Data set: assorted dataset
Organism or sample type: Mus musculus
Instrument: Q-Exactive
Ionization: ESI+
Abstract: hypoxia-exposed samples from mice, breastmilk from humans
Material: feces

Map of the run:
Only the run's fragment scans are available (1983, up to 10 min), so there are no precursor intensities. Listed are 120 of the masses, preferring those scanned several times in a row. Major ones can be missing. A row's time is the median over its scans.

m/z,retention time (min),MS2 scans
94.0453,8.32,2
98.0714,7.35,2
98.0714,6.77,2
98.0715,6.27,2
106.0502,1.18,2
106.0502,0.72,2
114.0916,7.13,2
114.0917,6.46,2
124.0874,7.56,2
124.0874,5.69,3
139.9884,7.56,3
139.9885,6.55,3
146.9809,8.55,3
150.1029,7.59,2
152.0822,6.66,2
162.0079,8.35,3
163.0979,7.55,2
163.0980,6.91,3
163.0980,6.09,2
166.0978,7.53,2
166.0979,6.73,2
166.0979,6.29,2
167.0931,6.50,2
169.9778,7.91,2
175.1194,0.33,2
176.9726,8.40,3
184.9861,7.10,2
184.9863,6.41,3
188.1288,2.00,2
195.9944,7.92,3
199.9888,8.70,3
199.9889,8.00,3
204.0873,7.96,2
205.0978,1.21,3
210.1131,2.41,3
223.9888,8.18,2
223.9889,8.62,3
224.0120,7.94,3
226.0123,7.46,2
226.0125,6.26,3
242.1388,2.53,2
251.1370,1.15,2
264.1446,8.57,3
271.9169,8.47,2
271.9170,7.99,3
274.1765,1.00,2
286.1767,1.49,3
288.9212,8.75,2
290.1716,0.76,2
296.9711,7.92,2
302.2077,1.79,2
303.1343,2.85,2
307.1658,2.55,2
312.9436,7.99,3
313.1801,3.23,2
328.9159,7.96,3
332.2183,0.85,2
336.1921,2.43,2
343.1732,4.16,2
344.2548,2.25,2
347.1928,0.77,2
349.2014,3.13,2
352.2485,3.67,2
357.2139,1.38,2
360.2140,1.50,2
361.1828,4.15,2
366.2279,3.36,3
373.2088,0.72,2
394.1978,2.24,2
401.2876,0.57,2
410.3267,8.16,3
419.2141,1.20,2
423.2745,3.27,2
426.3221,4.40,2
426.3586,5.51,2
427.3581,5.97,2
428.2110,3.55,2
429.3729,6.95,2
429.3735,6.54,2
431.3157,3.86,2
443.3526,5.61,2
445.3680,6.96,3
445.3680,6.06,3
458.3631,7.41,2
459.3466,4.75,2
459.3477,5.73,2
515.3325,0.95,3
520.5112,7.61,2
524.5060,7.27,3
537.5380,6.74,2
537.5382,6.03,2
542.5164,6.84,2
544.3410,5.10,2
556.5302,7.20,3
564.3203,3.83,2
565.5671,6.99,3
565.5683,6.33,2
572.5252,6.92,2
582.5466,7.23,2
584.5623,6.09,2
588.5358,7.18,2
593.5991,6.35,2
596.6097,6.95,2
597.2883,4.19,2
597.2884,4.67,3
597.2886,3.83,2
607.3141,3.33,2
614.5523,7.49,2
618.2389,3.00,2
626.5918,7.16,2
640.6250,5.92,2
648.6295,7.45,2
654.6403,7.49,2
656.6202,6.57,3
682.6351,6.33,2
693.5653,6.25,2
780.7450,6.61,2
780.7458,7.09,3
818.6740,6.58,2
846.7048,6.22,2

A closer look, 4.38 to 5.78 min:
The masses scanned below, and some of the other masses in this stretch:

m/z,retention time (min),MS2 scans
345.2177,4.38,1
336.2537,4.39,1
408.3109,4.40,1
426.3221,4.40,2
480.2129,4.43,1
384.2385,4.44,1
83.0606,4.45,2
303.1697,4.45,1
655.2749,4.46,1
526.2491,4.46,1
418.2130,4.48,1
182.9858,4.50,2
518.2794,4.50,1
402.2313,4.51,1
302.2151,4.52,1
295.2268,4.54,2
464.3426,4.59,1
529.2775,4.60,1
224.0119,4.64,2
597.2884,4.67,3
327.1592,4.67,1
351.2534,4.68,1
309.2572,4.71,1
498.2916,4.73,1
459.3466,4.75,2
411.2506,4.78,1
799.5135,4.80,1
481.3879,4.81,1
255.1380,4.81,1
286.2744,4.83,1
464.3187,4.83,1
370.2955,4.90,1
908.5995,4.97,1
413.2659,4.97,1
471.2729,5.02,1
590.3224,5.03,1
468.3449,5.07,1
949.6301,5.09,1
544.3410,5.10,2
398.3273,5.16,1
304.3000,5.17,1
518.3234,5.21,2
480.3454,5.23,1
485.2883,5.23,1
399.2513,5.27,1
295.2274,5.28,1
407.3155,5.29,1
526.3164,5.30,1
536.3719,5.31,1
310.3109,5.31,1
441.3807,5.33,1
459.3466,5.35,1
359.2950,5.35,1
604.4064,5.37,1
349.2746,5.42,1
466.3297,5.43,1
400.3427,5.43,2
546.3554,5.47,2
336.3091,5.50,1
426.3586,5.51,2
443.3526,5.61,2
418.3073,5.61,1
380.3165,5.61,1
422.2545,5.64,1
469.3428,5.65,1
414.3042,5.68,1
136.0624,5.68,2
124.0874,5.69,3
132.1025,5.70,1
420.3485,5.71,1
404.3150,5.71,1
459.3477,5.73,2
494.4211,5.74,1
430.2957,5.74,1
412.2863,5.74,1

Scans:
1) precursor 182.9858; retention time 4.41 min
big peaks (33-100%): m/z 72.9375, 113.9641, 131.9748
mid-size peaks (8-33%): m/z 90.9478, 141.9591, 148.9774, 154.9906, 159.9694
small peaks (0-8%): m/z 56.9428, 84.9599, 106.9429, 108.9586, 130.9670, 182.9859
Reads as inorganic or metal-containing ion. Estimated probability 0.80.

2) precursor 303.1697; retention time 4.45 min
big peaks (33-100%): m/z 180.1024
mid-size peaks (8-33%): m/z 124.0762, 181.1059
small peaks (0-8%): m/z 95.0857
Ion formula probably C17H23N2O3+. Estimated probability 0.53.
Annotated peaks: m/z 180.1024 C10H14NO2+; m/z 124.0762 C7H10NO+; m/z 95.0857 C7H11+

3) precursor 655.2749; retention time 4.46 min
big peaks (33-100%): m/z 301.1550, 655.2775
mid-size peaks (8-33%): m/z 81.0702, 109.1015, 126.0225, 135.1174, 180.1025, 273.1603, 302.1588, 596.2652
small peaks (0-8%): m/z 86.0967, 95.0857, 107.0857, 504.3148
Ion formula probably C36H39N4O8+. This scan alone may not settle the call. Estimated probability 0.63.
Annotated peaks: m/z 655.2775 precursor; m/z 301.1550 C17H21N2O3+; m/z 273.1603 C16H21N2O2+; m/z 180.1025 C10H14NO2+; m/z 135.1174 C10H15+; m/z 109.1015 C8H13+; m/z 107.0857 C8H11+; m/z 95.0857 C7H11+; m/z 86.0967 C5H12N+; m/z 81.0702 C6H9+

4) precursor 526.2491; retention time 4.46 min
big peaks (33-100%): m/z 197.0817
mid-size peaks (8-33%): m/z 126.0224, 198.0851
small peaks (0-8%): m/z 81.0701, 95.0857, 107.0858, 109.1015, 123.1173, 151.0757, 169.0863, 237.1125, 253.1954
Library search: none. Formula: undetermined. Small ions: 123.1173 C9H15+, 107.0858 C8H11+, 95.0857 C7H11+, 81.0701 C6H9+.

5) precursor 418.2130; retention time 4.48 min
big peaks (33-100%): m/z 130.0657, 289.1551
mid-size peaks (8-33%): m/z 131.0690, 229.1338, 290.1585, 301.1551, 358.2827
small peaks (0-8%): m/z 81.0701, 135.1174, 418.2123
C25H28N3O3+; most likely C25H27N3O3 as [M+H]+. No structure assigned. Estimated probability 0.86.
Annotated peaks: m/z 418.2123 precursor; m/z 301.1551 C17H21N2O3+; m/z 289.1551 C16H21N2O3+; m/z 229.1338 C14H17N2O+; m/z 135.1174 C10H15+; m/z 130.0657 C9H8N+; m/z 81.0701 C6H9+

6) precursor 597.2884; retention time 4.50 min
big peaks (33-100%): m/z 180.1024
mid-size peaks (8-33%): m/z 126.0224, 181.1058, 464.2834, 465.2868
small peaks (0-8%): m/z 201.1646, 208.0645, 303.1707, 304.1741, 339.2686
Likely Taurochenodeoxycholic acid 3-sulfate, CC(CCC(=O)NCCS(=O)(=O)O)C1CCC2C3C(O)CC4CC(OS(=O)(=O)O)CCC4(C)C3CCC12C or a close isomer (C26H45NO9S2, [M+NH4]+). Estimated probability 0.80. Likely class: Steroids and steroid derivatives.
Structure candidates for C26H45NO9S2 [M+NH4]+, most likely first: 0.44 Taurochenodeoxycholic acid 3-sulfate, CC(CCC(=O)NCCS(=O)(=O)O)C1CCC2C3C(O)CC4CC(OS(=O)(=O)O)CCC4(C)C3CCC12C; 0.08 Taurochenodeoxycholic acid 7-sulfate, CC(CCC(=O)NCCS(=O)(=O)O)C1CCC2C3C(OS(=O)(=O)O)CC4CC(O)CCC4(C)C3CCC12C; 0.07 taurodeoxycholic acid 3-sulfate, CC(CCC(=O)NCCS(=O)(=O)O)C1CCC2C3CCC4CC(OS(=O)(=O)O)CCC4(C)C3CC(O)C12C; 0.41 other
Annotated peaks: m/z 339.2686 C24H35O+; m/z 304.1741 C18H26NOS+; m/z 303.1707 C17H23N2O3+; m/z 208.0645 C7H14NO4S+; m/z 201.1646 C15H21+; m/z 180.1024 C10H14NO2+; m/z 126.0224 C2H8NO3S+

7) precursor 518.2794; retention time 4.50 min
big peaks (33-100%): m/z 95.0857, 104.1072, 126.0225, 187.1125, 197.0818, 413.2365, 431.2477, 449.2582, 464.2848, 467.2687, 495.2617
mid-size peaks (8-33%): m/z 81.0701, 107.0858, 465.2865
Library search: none. Formula: undetermined. Small ions: 107.0858 C8H11+, 104.1072 C5H14NO+, 95.0857 C7H11+, 81.0701 C6H9+.

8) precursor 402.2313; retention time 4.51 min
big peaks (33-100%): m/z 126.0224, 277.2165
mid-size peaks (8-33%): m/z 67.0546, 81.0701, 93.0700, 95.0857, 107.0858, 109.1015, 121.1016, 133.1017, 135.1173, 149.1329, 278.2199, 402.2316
A weak lead: FA 18:3;O amide of taurine, C20H35NO5S, [M+H]+. Estimated probability 0.62.
Annotated peaks: m/z 402.2316 precursor; m/z 277.2165 C18H29O2+; m/z 149.1329 C11H17+; m/z 135.1173 C10H15+; m/z 133.1017 C10H13+; m/z 126.0224 C2H8NO3S+; m/z 121.1016 C9H13+; m/z 109.1015 C8H13+; m/z 107.0858 C8H11+; m/z 95.0857 C7H11+; m/z 93.0700 C7H9+; m/z 81.0701 C6H9+; m/z 67.0546 C5H7+

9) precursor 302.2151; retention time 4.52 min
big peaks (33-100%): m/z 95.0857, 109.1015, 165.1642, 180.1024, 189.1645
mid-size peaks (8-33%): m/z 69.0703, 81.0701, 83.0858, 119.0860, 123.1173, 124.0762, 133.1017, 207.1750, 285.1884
Ion formula probably C16H32NO2S+. This scan alone may not settle the call. Estimated probability 0.79.
Annotated peaks: m/z 285.1884 C16H29O2S+ loss of NH3; m/z 207.1750 C14H23O+; m/z 189.1645 C14H21+; m/z 165.1642 C12H21+; m/z 133.1017 C10H13+; m/z 124.0762 C7H10NO+; m/z 123.1173 C9H15+; m/z 119.0860 C9H11+; m/z 109.1015 C8H13+; m/z 95.0857 C7H11+; m/z 83.0858 C6H11+; m/z 81.0701 C6H9+; m/z 69.0703 C5H9+

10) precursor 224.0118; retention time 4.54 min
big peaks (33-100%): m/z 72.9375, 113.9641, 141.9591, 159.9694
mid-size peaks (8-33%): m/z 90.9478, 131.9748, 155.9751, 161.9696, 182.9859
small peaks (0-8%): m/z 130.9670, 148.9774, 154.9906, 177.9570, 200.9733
Reads as inorganic or metal-containing ion. Estimated probability 0.80.

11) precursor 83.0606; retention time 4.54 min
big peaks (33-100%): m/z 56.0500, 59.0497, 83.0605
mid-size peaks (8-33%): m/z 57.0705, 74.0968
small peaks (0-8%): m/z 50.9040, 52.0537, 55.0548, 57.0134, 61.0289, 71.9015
[M+H]+ of C4H6N2; best candidate, uncertain: Fomepizole, Cc1cn[nH]c1. Estimated probability 0.62. Likely class: Azoles.
Structure candidates for C4H6N2 [M+H]+, most likely first: 0.62 Fomepizole, Cc1cn[nH]c1; 0.06 4-methylimidazole, Cc1cnc[nH]1; 0.32 other
Annotated peaks: m/z 83.0605 precursor; m/z 56.0500 C3H6N+ loss of HCN

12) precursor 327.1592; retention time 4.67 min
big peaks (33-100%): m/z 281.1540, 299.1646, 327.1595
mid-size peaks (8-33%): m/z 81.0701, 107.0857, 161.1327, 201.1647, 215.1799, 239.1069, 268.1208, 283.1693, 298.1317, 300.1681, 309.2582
Ion formula C20H23O4+; adduct and structure open. Estimated probability 1.00.
Structure candidates for C20H22O4 [M+H]+, most likely first: 0.28 triptonolide, CC(C)c1ccc2c(c1O)C(=O)CC1C3=C(CCC21C)C(=O)OC3; 0.11 CC(C)c1cc2c(cc1O)C1(C)CCCC3(C)C(=O)OC(=C31)C2=O; 0.07 CC(C)c1ccc2c(c1O)C(=O)CC1C3=C(CCC21C)COC3=O; 0.04 Triptoquinonide, CC(C)C1=CC(=O)C2=C(CCC3C4=C(CCC23C)C(=O)OC4)C1=O; 0.50 other
Annotated peaks: m/z 327.1595 precursor; m/z 299.1646 C19H23O3+ loss of CO; m/z 283.1693 C19H23O2+ loss of CO2; m/z 281.1540 C19H21O2+ loss of CH2O2; m/z 239.1069 C16H15O2+ loss of C4H8O2; m/z 161.1327 C12H17+; m/z 107.0857 C8H11+; m/z 81.0701 C6H9+

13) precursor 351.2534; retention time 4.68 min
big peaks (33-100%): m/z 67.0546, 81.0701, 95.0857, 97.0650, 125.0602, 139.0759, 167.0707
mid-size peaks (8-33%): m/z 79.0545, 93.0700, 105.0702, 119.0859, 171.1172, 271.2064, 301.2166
Ion formula C21H35O4+; adduct and structure open. Estimated probability 1.00.
Annotated peaks: m/z 301.2166 C20H29O2+; m/z 271.2064 C19H27O+; m/z 171.1172 C13H15+; m/z 167.0707 C9H11O3+; m/z 139.0759 C8H11O2+; m/z 125.0602 C7H9O2+; m/z 119.0859 C9H11+; m/z 105.0702 C8H9+; m/z 97.0650 C6H9O+; m/z 95.0857 C7H11+; m/z 93.0700 C7H9+; m/z 81.0701 C6H9+; m/z 79.0545 C6H7+; m/z 67.0546 C5H7+

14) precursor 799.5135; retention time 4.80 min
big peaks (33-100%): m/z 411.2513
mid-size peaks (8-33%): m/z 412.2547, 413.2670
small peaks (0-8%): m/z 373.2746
Ion formula C48H72NaO8+; adduct and structure open. Estimated probability 0.99. Likely class: Steroids and steroid derivatives.
Annotated peaks: m/z 413.2670 C24H38NaO4+; m/z 411.2513 C24H36NaO4+; m/z 373.2746 C24H37O3+

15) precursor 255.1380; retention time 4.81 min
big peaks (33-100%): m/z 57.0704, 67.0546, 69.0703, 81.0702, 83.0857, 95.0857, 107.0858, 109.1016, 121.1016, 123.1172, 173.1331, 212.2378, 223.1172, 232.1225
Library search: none. Formula: undetermined. Small ions: 173.1331 C13H17+, 123.1172 C9H15+, 121.1016 C9H13+, 109.1016 C8H13+, 107.0858 C8H11+, 95.0857 C7H11+, 83.0857 C6H11+, 81.0702 C6H9+, 69.0703 C5H9+, 67.0546 C5H7+, 57.0704 C4H9+.

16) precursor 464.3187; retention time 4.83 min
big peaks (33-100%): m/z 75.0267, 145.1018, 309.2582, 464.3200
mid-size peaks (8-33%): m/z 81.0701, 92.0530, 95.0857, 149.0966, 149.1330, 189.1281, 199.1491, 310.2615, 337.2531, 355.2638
Ion formula probably C27H46NO3S+. Estimated probability 0.76.
Annotated peaks: m/z 464.3200 precursor; m/z 355.2638 C24H35O2+; m/z 337.2531 C24H33O+; m/z 309.2582 C23H33+; m/z 199.1491 C15H19+; m/z 189.1281 C13H17O+; m/z 149.1330 C11H17+; m/z 149.0966 C10H13O+; m/z 145.1018 C11H13+; m/z 95.0857 C7H11+; m/z 92.0530 C3H10NS+; m/z 81.0701 C6H9+; m/z 75.0267 C3H7S+

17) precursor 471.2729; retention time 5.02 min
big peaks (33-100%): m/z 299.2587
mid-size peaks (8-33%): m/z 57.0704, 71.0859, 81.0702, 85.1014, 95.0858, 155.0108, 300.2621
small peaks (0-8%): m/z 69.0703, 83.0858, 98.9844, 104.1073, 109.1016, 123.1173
[M+H]+ of LPG 15:0, C21H43O9P. Estimated probability 0.91.
Annotated peaks: m/z 299.2587 C18H35O3+; m/z 155.0108 C3H8O5P+; m/z 123.1173 C9H15+; m/z 109.1016 C8H13+; m/z 98.9844 H4O4P+; m/z 95.0858 C7H11+; m/z 85.1014 C6H13+; m/z 83.0858 C6H11+; m/z 81.0702 C6H9+; m/z 71.0859 C5H11+; m/z 69.0703 C5H9+; m/z 57.0704 C4H9+

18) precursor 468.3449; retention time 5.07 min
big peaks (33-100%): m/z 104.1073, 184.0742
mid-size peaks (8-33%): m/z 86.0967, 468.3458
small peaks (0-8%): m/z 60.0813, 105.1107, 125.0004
Probably LPC O-15:0, C23H50NO6P, as [M+H]+. Estimated probability 0.72.
Annotated peaks: m/z 468.3458 precursor; m/z 184.0742 C5H15NO4P+; m/z 125.0004 C2H6O4P+; m/z 104.1073 C5H14NO+; m/z 86.0967 C5H12N+; m/z 60.0813 C3H10N+

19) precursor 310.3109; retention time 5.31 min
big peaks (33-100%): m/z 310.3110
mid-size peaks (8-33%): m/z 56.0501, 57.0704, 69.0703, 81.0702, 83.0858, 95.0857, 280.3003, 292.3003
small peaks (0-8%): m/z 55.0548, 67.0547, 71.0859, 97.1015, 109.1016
Ion formula C20H40NO+; adduct and structure open. Estimated probability 1.00.
Annotated peaks: m/z 310.3110 precursor; m/z 292.3003 C20H38N+ loss of H2O; m/z 280.3003 C19H38N+ loss of CH2O; m/z 109.1016 C8H13+; m/z 97.1015 C7H13+; m/z 95.0857 C7H11+; m/z 83.0858 C6H11+; m/z 81.0702 C6H9+; m/z 71.0859 C5H11+; m/z 69.0703 C5H9+; m/z 67.0547 C5H7+; m/z 57.0704 C4H9+; m/z 56.0501 C3H6N+; m/z 55.0548 C4H7+

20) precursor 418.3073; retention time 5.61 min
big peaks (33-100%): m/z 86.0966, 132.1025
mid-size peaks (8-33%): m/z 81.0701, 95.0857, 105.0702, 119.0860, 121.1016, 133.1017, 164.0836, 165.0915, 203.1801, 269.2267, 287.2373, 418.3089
Best formula C24H39N3O3 as [M+H]+; not identified further.
Annotated peaks: m/z 418.3089 precursor; m/z 287.2373 C20H31O+; m/z 269.2267 C20H29+; m/z 203.1801 C15H23+; m/z 165.0915 C10H13O2+; m/z 133.1017 C10H13+; m/z 132.1025 C6H14NO2+; m/z 121.1016 C9H13+; m/z 119.0860 C9H11+; m/z 105.0702 C8H9+; m/z 95.0857 C7H11+; m/z 86.0966 C5H12N+; m/z 81.0701 C6H9+

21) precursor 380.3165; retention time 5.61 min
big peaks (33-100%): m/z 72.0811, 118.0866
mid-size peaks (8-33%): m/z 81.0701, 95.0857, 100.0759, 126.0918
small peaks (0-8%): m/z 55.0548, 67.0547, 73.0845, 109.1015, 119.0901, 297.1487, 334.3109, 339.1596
C23H42NO3+; most likely C23H41NO3 as [M+H]+. No structure assigned. Estimated probability 0.94. Likely class: Carboxylic acids and derivatives.
Annotated peaks: m/z 334.3109 C22H40NO+ loss of CH2O2; m/z 126.0918 C7H12NO+; m/z 118.0866 C5H12NO2+; m/z 109.1015 C8H13+; m/z 100.0759 C5H10NO+; m/z 95.0857 C7H11+; m/z 81.0701 C6H9+; m/z 72.0811 C4H10N+; m/z 67.0547 C5H7+; m/z 55.0548 C4H7+

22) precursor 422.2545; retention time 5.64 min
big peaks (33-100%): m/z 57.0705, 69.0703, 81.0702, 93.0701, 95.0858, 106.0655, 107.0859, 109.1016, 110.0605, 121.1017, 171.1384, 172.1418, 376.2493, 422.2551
Ion formula C23H36NO6+; adduct and structure open. Estimated probability 0.93.
Annotated peaks: m/z 422.2551 precursor; m/z 376.2493 C22H34NO4+ loss of CH2O2; m/z 171.1384 C10H19O2+; m/z 121.1017 C9H13+; m/z 110.0605 C6H8NO+; m/z 109.1016 C8H13+; m/z 107.0859 C8H11+; m/z 106.0655 C7H8N+; m/z 95.0858 C7H11+; m/z 93.0701 C7H9+; m/z 81.0702 C6H9+; m/z 69.0703 C5H9+; m/z 57.0705 C4H9+

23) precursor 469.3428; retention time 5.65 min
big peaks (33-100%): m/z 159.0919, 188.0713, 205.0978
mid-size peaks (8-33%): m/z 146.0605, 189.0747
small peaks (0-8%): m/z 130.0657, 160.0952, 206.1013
C29H45N2O3+; most likely C29H44N2O3 as [M+H]+. No structure assigned. Estimated probability 0.99. Likely class: Carboxylic acids and derivatives.
Annotated peaks: m/z 205.0978 C11H13N2O2+; m/z 188.0713 C11H10NO2+; m/z 159.0919 C10H11N2+; m/z 146.0605 C9H8NO+; m/z 130.0657 C9H8N+

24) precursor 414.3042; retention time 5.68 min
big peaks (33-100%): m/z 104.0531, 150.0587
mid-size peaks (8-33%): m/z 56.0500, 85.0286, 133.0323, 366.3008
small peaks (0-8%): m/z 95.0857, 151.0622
C23H43NO3S, seen as [M+H]+: FA 18:1 amide of methionine. Compound class: N-acyl amide.
Annotated peaks: m/z 366.3008 C22H40NO3+ loss of CH4S; m/z 150.0587 C5H12NO2S+; m/z 133.0323 C5H9O2S+; m/z 104.0531 C4H10NS+; m/z 95.0857 C7H11+; m/z 85.0286 C4H5O2+; m/z 56.0500 C3H6N+

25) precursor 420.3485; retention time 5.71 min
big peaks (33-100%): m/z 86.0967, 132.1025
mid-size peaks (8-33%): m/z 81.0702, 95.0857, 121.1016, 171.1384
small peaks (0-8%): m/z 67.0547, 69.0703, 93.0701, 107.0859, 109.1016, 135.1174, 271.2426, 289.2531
C26H46NO3+; most likely C26H45NO3 as [M+H]+. No structure assigned. Estimated probability 0.99. Likely class: Carboxylic acids and derivatives.
Annotated peaks: m/z 289.2531 C20H33O+; m/z 271.2426 C20H31+; m/z 171.1384 C10H19O2+; m/z 135.1174 C10H15+; m/z 132.1025 C6H14NO2+; m/z 121.1016 C9H13+; m/z 109.1016 C8H13+; m/z 107.0859 C8H11+; m/z 95.0857 C7H11+; m/z 93.0701 C7H9+; m/z 86.0967 C5H12N+; m/z 81.0702 C6H9+; m/z 69.0703 C5H9+; m/z 67.0547 C5H7+

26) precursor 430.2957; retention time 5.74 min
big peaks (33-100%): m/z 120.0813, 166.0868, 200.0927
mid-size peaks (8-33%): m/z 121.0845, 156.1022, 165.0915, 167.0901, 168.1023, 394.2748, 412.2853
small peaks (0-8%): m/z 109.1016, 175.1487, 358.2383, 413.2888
Ion formula C26H40NO4+; adduct and structure open. Estimated probability 0.99.
Annotated peaks: m/z 412.2853 C26H38NO3+ loss of H2O; m/z 394.2748 C26H36NO2+ loss of 2 H2O; m/z 358.2383 C22H32NO3+ loss of C4H8O; m/z 200.0927 C9H14NO4+; m/z 175.1487 C13H19+; m/z 168.1023 C9H14NO2+; m/z 166.0868 C9H12NO2+; m/z 165.0915 C10H13O2+; m/z 156.1022 C8H14NO2+; m/z 120.0813 C8H10N+; m/z 109.1016 C8H13+

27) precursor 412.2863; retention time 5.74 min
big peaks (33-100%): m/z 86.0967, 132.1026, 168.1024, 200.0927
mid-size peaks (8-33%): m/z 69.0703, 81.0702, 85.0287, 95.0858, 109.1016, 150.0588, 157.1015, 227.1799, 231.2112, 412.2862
Ion formula probably C26H38NO3+. Estimated probability 0.55.
Annotated peaks: m/z 412.2862 precursor; m/z 231.2112 C17H27+; m/z 227.1799 C17H23+; m/z 168.1024 C9H14NO2+; m/z 157.1015 C12H13+; m/z 132.1026 C6H14NO2+; m/z 109.1016 C8H13+; m/z 95.0858 C7H11+; m/z 86.0967 C5H12N+; m/z 85.0287 C4H5O2+; m/z 81.0702 C6H9+; m/z 69.0703 C5H9+

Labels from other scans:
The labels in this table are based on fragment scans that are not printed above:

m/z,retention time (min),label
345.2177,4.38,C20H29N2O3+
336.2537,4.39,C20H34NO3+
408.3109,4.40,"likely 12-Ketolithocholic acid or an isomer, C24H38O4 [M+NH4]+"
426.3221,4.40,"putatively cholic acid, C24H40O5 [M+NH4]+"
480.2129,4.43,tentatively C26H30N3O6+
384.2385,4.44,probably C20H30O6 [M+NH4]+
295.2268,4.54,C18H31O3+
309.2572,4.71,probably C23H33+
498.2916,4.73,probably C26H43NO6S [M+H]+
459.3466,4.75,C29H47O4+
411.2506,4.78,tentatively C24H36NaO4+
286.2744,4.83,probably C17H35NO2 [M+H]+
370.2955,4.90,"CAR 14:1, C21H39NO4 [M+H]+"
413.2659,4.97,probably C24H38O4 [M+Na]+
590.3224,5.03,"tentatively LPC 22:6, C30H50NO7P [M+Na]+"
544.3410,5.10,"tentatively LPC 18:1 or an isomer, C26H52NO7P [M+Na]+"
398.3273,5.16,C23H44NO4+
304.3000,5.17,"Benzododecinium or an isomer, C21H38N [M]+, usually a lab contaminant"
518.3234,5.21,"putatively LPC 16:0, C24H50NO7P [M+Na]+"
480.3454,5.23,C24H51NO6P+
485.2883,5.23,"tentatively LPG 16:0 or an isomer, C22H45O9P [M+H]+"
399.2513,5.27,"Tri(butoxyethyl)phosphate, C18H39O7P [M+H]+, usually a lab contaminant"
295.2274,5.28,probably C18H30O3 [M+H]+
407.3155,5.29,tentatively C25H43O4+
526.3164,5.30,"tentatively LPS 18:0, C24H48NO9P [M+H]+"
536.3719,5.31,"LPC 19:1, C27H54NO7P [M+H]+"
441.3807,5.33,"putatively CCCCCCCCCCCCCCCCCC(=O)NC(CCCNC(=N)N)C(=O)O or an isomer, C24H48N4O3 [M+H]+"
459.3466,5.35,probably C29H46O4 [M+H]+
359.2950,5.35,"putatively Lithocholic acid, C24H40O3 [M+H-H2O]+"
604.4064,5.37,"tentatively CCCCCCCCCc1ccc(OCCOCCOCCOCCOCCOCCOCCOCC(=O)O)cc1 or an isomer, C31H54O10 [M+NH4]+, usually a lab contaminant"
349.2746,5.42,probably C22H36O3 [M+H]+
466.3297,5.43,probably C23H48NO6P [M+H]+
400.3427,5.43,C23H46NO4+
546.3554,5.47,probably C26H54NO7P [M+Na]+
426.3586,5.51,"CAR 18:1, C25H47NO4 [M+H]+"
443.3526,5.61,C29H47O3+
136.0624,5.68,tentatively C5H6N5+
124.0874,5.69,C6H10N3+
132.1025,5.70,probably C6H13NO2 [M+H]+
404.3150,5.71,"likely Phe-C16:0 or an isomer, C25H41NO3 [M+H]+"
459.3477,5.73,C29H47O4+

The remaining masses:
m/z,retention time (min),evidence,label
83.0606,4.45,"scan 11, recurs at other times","tentatively Fomepizole, C4H6N2 [M+H]+ (perhaps background, or a peak's tail)"
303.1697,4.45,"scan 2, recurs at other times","tentatively C17H23N2O3+ (perhaps background, or a peak's tail)"
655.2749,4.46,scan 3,tentatively C36H39N4O8+
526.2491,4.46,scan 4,unknown
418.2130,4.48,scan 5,probably C25H27N3O3 [M+H]+
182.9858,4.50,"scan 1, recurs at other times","probably an inorganic or metal-containing ion (perhaps background, or a peak's tail)"
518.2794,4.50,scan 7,unknown
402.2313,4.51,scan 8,"tentatively FA 18:3;O amide of taurine, C20H35NO5S [M+H]+"
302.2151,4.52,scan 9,tentatively C16H32NO2S+
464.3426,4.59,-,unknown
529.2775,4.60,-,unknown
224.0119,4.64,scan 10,probably an inorganic or metal-containing ion
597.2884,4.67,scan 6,"likely Taurochenodeoxycholic acid 3-sulfate or an isomer, C26H45NO9S2 [M+NH4]+"
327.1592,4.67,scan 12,C20H23O4+
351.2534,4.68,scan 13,C21H35O4+
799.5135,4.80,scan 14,C48H72NaO8+
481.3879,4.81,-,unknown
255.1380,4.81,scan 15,unknown
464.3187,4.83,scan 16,tentatively C27H46NO3S+
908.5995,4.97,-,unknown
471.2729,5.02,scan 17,"LPG 15:0, C21H43O9P [M+H]+"
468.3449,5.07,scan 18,"likely LPC O-15:0, C23H50NO6P [M+H]+"
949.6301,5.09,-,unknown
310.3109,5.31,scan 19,C20H40NO+
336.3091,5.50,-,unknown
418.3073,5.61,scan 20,probably C24H39N3O3 [M+H]+
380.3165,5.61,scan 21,probably C23H41NO3 [M+H]+
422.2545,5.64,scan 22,C23H36NO6+
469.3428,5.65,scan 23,probably C29H44N2O3 [M+H]+
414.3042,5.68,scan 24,"putatively FA 18:1 amide of methionine, C23H43NO3S [M+H]+"
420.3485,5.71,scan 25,probably C26H45NO3 [M+H]+
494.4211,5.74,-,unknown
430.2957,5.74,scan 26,C26H40NO4+
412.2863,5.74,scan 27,tentatively C26H38NO3+